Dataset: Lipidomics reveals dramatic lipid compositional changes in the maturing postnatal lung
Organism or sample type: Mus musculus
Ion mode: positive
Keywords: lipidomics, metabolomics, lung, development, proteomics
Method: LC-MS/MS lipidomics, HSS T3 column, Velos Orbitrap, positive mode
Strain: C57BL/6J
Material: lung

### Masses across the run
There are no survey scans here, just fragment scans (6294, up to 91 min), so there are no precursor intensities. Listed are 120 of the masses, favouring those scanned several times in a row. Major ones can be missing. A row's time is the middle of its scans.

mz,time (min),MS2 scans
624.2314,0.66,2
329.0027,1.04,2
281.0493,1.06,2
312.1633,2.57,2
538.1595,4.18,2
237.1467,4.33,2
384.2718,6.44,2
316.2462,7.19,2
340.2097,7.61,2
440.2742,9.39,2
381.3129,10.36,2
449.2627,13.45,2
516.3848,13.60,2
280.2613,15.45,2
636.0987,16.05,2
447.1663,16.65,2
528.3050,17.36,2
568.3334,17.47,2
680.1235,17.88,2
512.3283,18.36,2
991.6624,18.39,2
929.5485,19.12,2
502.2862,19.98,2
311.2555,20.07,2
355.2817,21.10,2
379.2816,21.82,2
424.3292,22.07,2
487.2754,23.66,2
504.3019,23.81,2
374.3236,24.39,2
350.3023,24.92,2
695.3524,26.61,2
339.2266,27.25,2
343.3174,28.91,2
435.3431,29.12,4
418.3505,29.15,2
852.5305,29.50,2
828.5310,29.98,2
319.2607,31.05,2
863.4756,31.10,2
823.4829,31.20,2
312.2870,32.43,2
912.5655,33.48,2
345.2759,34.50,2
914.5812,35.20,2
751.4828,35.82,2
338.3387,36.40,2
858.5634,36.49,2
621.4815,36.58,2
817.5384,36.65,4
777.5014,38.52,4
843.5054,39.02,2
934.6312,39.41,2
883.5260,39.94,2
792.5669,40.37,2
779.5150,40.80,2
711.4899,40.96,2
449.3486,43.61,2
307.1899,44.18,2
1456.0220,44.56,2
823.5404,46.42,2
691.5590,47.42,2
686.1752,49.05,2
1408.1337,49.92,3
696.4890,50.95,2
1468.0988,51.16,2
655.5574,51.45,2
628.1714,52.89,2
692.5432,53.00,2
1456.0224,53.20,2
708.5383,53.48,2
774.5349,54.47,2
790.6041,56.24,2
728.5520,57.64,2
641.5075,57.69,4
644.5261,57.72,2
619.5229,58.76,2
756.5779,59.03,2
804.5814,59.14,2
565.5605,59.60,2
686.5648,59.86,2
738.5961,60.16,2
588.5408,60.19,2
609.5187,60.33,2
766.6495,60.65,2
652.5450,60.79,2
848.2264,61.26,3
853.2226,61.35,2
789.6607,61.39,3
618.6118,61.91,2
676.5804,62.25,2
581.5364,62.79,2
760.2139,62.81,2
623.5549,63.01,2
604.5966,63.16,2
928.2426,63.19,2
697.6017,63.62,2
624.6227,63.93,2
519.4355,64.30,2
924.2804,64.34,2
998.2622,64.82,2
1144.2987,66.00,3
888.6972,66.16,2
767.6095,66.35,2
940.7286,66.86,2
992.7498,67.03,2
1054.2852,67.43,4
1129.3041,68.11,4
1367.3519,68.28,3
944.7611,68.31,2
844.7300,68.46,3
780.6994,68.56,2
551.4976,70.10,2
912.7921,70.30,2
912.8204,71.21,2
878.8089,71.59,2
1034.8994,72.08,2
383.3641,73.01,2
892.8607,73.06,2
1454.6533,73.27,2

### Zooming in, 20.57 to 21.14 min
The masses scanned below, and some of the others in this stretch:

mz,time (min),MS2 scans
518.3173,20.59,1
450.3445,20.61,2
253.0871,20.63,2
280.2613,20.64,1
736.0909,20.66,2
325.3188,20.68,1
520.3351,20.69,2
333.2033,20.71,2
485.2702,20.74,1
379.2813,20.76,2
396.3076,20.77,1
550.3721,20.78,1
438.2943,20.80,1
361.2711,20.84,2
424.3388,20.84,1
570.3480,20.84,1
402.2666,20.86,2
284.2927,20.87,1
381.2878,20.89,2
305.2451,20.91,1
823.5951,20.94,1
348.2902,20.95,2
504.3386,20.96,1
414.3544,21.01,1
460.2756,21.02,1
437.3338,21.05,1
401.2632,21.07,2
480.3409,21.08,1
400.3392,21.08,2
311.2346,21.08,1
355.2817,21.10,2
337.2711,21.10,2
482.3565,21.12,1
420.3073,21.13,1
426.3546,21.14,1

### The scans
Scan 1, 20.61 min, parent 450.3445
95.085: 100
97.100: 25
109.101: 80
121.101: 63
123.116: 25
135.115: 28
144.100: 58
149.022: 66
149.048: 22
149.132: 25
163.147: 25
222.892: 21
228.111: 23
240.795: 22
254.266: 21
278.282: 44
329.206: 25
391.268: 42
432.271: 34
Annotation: By mass alone: 163.147 C12H19+, 135.115 C10H15+, 123.116 C9H15+, 121.101 C9H13+, 109.101 C8H13+, 95.085 C7H11+. No confident formula. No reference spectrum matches.

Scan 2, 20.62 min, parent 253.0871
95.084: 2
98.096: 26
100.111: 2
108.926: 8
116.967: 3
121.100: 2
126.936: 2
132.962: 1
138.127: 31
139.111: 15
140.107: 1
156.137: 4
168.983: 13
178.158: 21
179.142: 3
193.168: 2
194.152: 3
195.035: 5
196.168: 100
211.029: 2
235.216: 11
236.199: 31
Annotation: By mass alone: 139.111 C9H15O+. No confident formula. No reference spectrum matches.

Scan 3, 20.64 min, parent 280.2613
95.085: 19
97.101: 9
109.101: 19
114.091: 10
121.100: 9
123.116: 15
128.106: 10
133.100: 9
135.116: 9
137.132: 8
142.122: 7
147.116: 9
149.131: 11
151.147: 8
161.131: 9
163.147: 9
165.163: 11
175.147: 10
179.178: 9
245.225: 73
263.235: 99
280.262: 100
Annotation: A weak lead: FA 18:2 amide, C18H33NO, [M+H]+. Confidence 0.67.
Annotated peaks: 95.085: C7H11+; 97.101: C7H13+; 109.101: C8H13+; 114.091: C6H12NO+; 121.100: C9H13+; 123.116: C9H15+; 128.106: C7H14NO+; 133.100: C10H13+; 135.116: C10H15+; 137.132: C10H17+; 142.122: C8H16NO+; 147.116: C11H15+; 149.131: C11H17+; 151.147: C11H19+; 163.147: C12H19+; 165.163: C12H21+; 179.178: C13H23+; 245.225: C18H29+ (H2O + NH3 lost); 263.235: C18H31O+ (NH3 lost); 280.262: C18H34NO+ (precursor)

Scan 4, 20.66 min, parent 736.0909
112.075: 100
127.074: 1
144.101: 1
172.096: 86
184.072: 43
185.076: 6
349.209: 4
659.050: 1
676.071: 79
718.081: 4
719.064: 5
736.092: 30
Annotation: Precursor loses C2H4O2 to 676.071. By mass alone: 172.096 C8H14NO3+, 112.075 C6H10NO+. No confident formula. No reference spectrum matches.

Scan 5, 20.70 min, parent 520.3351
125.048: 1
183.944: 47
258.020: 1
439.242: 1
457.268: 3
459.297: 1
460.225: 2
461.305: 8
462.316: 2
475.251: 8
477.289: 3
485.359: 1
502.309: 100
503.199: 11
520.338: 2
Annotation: The ion is C26H51NO7P+. This scan alone may not settle the call.

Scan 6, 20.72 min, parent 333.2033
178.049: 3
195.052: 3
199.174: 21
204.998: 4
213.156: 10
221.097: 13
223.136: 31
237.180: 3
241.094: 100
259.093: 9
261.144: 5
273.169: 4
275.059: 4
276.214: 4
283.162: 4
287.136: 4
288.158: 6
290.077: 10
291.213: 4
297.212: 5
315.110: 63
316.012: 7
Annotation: The ion is C20H29O4+. This scan alone may not settle the call. Much of the strong signal is not assigned to this ion.

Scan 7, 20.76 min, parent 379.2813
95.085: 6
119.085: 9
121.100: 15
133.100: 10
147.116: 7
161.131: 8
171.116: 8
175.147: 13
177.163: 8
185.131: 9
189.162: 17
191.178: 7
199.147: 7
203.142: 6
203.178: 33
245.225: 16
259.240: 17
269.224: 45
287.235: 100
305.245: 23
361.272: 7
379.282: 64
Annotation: Ion C23H39O4+, likely [M+H]+ of C23H38O4; structure open. Confidence 1.00.
Annotated peaks: 95.085: C7H11+; 119.085: C9H11+; 121.100: C9H13+; 133.100: C10H13+; 147.116: C11H15+; 161.131: C12H17+; 171.116: C13H15+; 175.147: C13H19+; 177.163: C13H21+; 185.131: C14H17+; 189.162: C14H21+; 191.178: C14H23+; 199.147: C15H19+; 203.142: C14H19O+; 203.178: C15H23+; 245.225: C18H29+; 259.240: C19H31+; 269.224: C20H29+; 287.235: C20H31O+ (C3H8O3 lost); 305.245: C20H33O2+ (C3H6O2 lost); 361.272: C23H37O3+ (H2O lost); 379.282: C23H39O4+ (precursor)

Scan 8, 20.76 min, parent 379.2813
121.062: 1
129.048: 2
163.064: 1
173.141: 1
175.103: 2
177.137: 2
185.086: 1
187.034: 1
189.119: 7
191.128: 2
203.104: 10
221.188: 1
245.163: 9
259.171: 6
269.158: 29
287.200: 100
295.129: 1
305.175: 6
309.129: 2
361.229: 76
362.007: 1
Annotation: The ion is C23H39O4+. This scan alone may not settle the call. Much of the strong signal is not assigned to this ion.

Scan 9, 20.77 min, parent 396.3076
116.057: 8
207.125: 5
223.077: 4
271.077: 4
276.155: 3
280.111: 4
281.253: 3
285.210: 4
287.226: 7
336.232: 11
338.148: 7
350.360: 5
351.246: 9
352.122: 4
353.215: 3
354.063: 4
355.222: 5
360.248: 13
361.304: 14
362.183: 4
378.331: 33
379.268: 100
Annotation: Best ion formula, uncertain: C23H42NO4+.

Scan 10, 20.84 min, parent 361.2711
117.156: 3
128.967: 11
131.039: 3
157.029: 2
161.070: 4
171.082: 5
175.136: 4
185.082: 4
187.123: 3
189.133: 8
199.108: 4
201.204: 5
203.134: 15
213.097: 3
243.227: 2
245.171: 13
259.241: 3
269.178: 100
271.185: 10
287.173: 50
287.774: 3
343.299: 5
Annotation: The ion is C23H37O3+. This scan alone may not settle the call. Much of the strong signal is not assigned to this ion.

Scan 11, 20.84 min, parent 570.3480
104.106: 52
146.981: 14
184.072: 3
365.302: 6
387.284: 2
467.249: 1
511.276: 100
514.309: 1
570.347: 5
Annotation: A weak lead: LPC 20:2, C28H54NO7P, [M+Na]+. Confidence 0.54.
Annotated peaks: 104.106: C5H14NO+; 146.981: C2H5NaO4P+; 365.302: C23H41O3+; 511.276: C25H45NaO7P+ (C3H9N lost); 570.347: C28H54NNaO7P+ (precursor)

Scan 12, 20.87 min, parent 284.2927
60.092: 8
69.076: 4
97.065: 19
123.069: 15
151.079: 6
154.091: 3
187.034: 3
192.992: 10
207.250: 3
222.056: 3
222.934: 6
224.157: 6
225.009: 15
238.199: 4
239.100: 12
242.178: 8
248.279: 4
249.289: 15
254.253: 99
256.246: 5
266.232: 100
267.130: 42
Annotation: Best ion formula, uncertain: C18H38NO+. Much of the strong signal is not assigned to this ion.

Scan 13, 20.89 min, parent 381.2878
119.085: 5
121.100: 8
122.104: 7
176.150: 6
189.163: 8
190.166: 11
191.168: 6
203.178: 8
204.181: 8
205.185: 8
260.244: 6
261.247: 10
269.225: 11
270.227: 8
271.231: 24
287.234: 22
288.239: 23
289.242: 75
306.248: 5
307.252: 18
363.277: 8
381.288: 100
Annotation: By mass alone: 121.100 C9H13+, 119.085 C9H11+. No confident formula. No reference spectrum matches.

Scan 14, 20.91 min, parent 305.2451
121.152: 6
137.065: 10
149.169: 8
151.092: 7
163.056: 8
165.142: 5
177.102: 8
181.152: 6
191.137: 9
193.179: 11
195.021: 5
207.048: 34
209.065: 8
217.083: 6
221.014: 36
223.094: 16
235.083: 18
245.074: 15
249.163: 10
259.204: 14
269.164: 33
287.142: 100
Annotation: Best ion formula, uncertain: C20H33O2+. Much of the strong signal is not assigned to this ion.

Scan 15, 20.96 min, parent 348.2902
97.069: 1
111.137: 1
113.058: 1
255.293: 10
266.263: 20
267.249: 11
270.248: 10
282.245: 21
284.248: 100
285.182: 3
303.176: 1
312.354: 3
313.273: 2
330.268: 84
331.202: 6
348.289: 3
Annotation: The ion is C19H42NO2S+. This scan alone may not settle the call. Much of the strong signal is not assigned to this ion.

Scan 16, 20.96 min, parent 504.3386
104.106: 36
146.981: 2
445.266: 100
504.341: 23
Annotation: A weak lead: LPC O-16:0, C24H52NO6P, [M+Na]+. Confidence 0.63.
Annotated peaks: 104.106: C5H14NO+; 445.266: C21H43NaO6P+ (C3H9N lost); 504.341: C24H52NNaO6P+ (precursor)

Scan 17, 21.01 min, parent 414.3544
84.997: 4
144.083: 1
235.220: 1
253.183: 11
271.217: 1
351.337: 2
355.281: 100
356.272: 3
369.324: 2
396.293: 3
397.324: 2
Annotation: Best ion formula, uncertain: C24H48NO4+. Confidence 0.88.
Annotated peaks: 355.281: C21H39O4+ (C3H9N lost)

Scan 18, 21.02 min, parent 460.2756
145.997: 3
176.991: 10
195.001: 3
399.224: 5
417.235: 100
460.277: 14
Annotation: Likely the lipid LPE O-16:1 (C21H44NO6P, [M+Na]+). Confidence 0.73.
Annotated peaks: 176.991: C3H7NaO5P+; 399.224: C19H37NaO5P+ (C2H7NO lost); 417.235: C19H39NaO6P+ (C2H5N lost); 460.277: C21H44NNaO6P+ (precursor)

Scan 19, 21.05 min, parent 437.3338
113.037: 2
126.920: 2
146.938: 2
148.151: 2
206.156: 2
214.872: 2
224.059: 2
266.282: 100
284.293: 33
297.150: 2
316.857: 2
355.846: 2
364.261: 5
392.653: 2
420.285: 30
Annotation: Candidate ion formulas, none certain: C25H45N2O4+ 0.27. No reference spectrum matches.

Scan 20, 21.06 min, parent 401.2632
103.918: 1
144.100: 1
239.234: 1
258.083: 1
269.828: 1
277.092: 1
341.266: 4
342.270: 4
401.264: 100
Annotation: The ion is C23H38NaO4+. Another ion of the same compound would help confirm this.

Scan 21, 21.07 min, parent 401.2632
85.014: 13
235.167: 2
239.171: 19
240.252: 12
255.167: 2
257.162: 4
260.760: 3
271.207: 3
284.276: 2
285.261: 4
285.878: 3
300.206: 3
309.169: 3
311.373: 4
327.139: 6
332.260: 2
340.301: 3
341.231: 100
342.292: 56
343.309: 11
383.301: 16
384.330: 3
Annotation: The ion is C23H38NaO4+. Another ion of the same compound would help confirm this.

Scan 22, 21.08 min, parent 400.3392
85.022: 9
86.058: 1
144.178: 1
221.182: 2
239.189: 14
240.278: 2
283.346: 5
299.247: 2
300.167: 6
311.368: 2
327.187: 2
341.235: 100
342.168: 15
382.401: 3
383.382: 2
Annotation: The ion is C23H46NO4+. This scan alone may not settle the call. Much of the strong signal is not assigned to this ion.

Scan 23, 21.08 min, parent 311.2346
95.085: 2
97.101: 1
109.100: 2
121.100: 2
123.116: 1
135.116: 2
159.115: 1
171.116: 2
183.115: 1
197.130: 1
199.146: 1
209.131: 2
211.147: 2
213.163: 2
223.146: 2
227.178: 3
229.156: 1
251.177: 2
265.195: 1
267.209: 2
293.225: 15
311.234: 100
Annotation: A weak lead: FA 22:6, C22H32O2, [M+H-H2O]+. Confidence 0.60.
Annotated peaks: 95.085: C7H11+; 97.101: C7H13+; 109.100: C8H13+; 121.100: C9H13+; 123.116: C9H15+; 135.116: C10H15+; 159.115: C12H15+; 171.116: C13H15+; 183.115: C14H15+; 197.130: C15H17+; 199.146: C15H19+; 209.131: C16H17+; 211.147: C16H19+; 213.163: C16H21+ (C6H10O lost); 223.146: C17H19+ (C5H12O lost); 227.178: C17H23+ (C5H8O lost); 229.156: C16H21O+ (C6H10 lost); 251.177: C19H23+ (C3H8O lost); 267.209: C20H27+ (C2H4O lost); 293.225: C22H29+ (H2O lost); 311.234: C22H31O+ (precursor)

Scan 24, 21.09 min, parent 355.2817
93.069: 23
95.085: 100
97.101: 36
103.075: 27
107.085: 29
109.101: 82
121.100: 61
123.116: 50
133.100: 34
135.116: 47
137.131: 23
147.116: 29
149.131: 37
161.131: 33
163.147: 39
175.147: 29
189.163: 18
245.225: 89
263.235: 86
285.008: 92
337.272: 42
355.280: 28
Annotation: Likely the lipid MG 18:2 (C21H38O4, [M+H]+). Confidence 0.76.
Annotated peaks: 93.069: C7H9+; 95.085: C7H11+; 97.101: C7H13+; 103.075: C5H11O2+; 107.085: C8H11+; 109.101: C8H13+; 121.100: C9H13+; 123.116: C9H15+; 133.100: C10H13+; 135.116: C10H15+; 137.131: C10H17+; 147.116: C11H15+; 149.131: C11H17+; 161.131: C12H17+; 163.147: C12H19+; 175.147: C13H19+; 189.163: C14H21+; 245.225: C18H29+; 263.235: C18H31O+ (C3H8O3 lost); 337.272: C21H37O3+ (H2O lost); 355.280: C21H39O4+ (precursor)

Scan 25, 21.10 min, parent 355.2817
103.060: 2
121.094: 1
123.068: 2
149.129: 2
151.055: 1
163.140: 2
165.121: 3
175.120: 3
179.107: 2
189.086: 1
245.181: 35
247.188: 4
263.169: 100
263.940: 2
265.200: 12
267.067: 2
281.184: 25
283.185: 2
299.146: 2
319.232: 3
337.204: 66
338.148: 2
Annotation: The ion is C21H39O4+. This scan alone may not settle the call. Much of the strong signal is not assigned to this ion.

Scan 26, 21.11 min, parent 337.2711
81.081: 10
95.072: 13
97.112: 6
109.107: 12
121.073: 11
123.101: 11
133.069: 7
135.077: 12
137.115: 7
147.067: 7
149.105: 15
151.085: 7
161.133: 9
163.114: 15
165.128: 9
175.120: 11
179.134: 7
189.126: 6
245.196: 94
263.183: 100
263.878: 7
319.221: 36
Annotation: The ion is C21H37O3+. This scan alone may not settle the call. Much of the strong signal is not assigned to this ion.

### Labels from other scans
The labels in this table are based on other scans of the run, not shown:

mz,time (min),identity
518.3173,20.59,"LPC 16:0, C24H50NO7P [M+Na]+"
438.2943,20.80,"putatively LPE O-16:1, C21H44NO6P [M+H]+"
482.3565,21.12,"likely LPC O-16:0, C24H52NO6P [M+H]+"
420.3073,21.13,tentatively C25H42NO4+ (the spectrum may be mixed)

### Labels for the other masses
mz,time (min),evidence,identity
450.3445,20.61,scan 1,unassigned
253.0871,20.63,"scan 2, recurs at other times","unassigned (perhaps background, or a peak's tail)"
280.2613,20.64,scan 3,"tentatively FA 18:2 amide, C18H33NO [M+H]+"
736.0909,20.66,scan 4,unassigned
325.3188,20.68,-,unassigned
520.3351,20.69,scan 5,probably C26H51NO7P+
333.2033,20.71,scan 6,probably C20H29O4+ (the spectrum may be mixed)
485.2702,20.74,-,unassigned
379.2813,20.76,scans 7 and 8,probably C23H38O4 [M+H]+
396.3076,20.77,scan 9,tentatively C23H42NO4+
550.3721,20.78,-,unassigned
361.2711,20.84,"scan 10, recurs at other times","probably C23H37O3+ (the spectrum may be mixed) (perhaps background, or a peak's tail)"
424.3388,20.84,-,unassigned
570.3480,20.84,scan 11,"tentatively LPC 20:2, C28H54NO7P [M+Na]+"
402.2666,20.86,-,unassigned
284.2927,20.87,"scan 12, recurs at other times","tentatively C18H38NO+ (the spectrum may be mixed) (perhaps background, or a peak's tail)"
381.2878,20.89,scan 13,unassigned
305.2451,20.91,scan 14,tentatively C20H33O2+ (the spectrum may be mixed)
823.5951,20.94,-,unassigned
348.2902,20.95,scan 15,probably C19H42NO2S+ (the spectrum may be mixed)
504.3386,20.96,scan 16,"tentatively LPC O-16:0, C24H52NO6P [M+Na]+"
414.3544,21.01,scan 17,tentatively C24H48NO4+
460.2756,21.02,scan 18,"likely LPE O-16:1, C21H44NO6P [M+Na]+"
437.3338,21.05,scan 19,unassigned
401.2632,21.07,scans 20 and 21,probably C23H38NaO4+
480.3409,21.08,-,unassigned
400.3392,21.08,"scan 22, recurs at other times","probably C23H46NO4+ (the spectrum may be mixed) (perhaps background, or a peak's tail)"
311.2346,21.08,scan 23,"tentatively FA 22:6, C22H32O2 [M+H-H2O]+"
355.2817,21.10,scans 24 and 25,"likely MG 18:2, C21H38O4 [M+H]+"
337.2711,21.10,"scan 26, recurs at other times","probably C21H37O3+ (the spectrum may be mixed) (perhaps background, or a peak's tail)"
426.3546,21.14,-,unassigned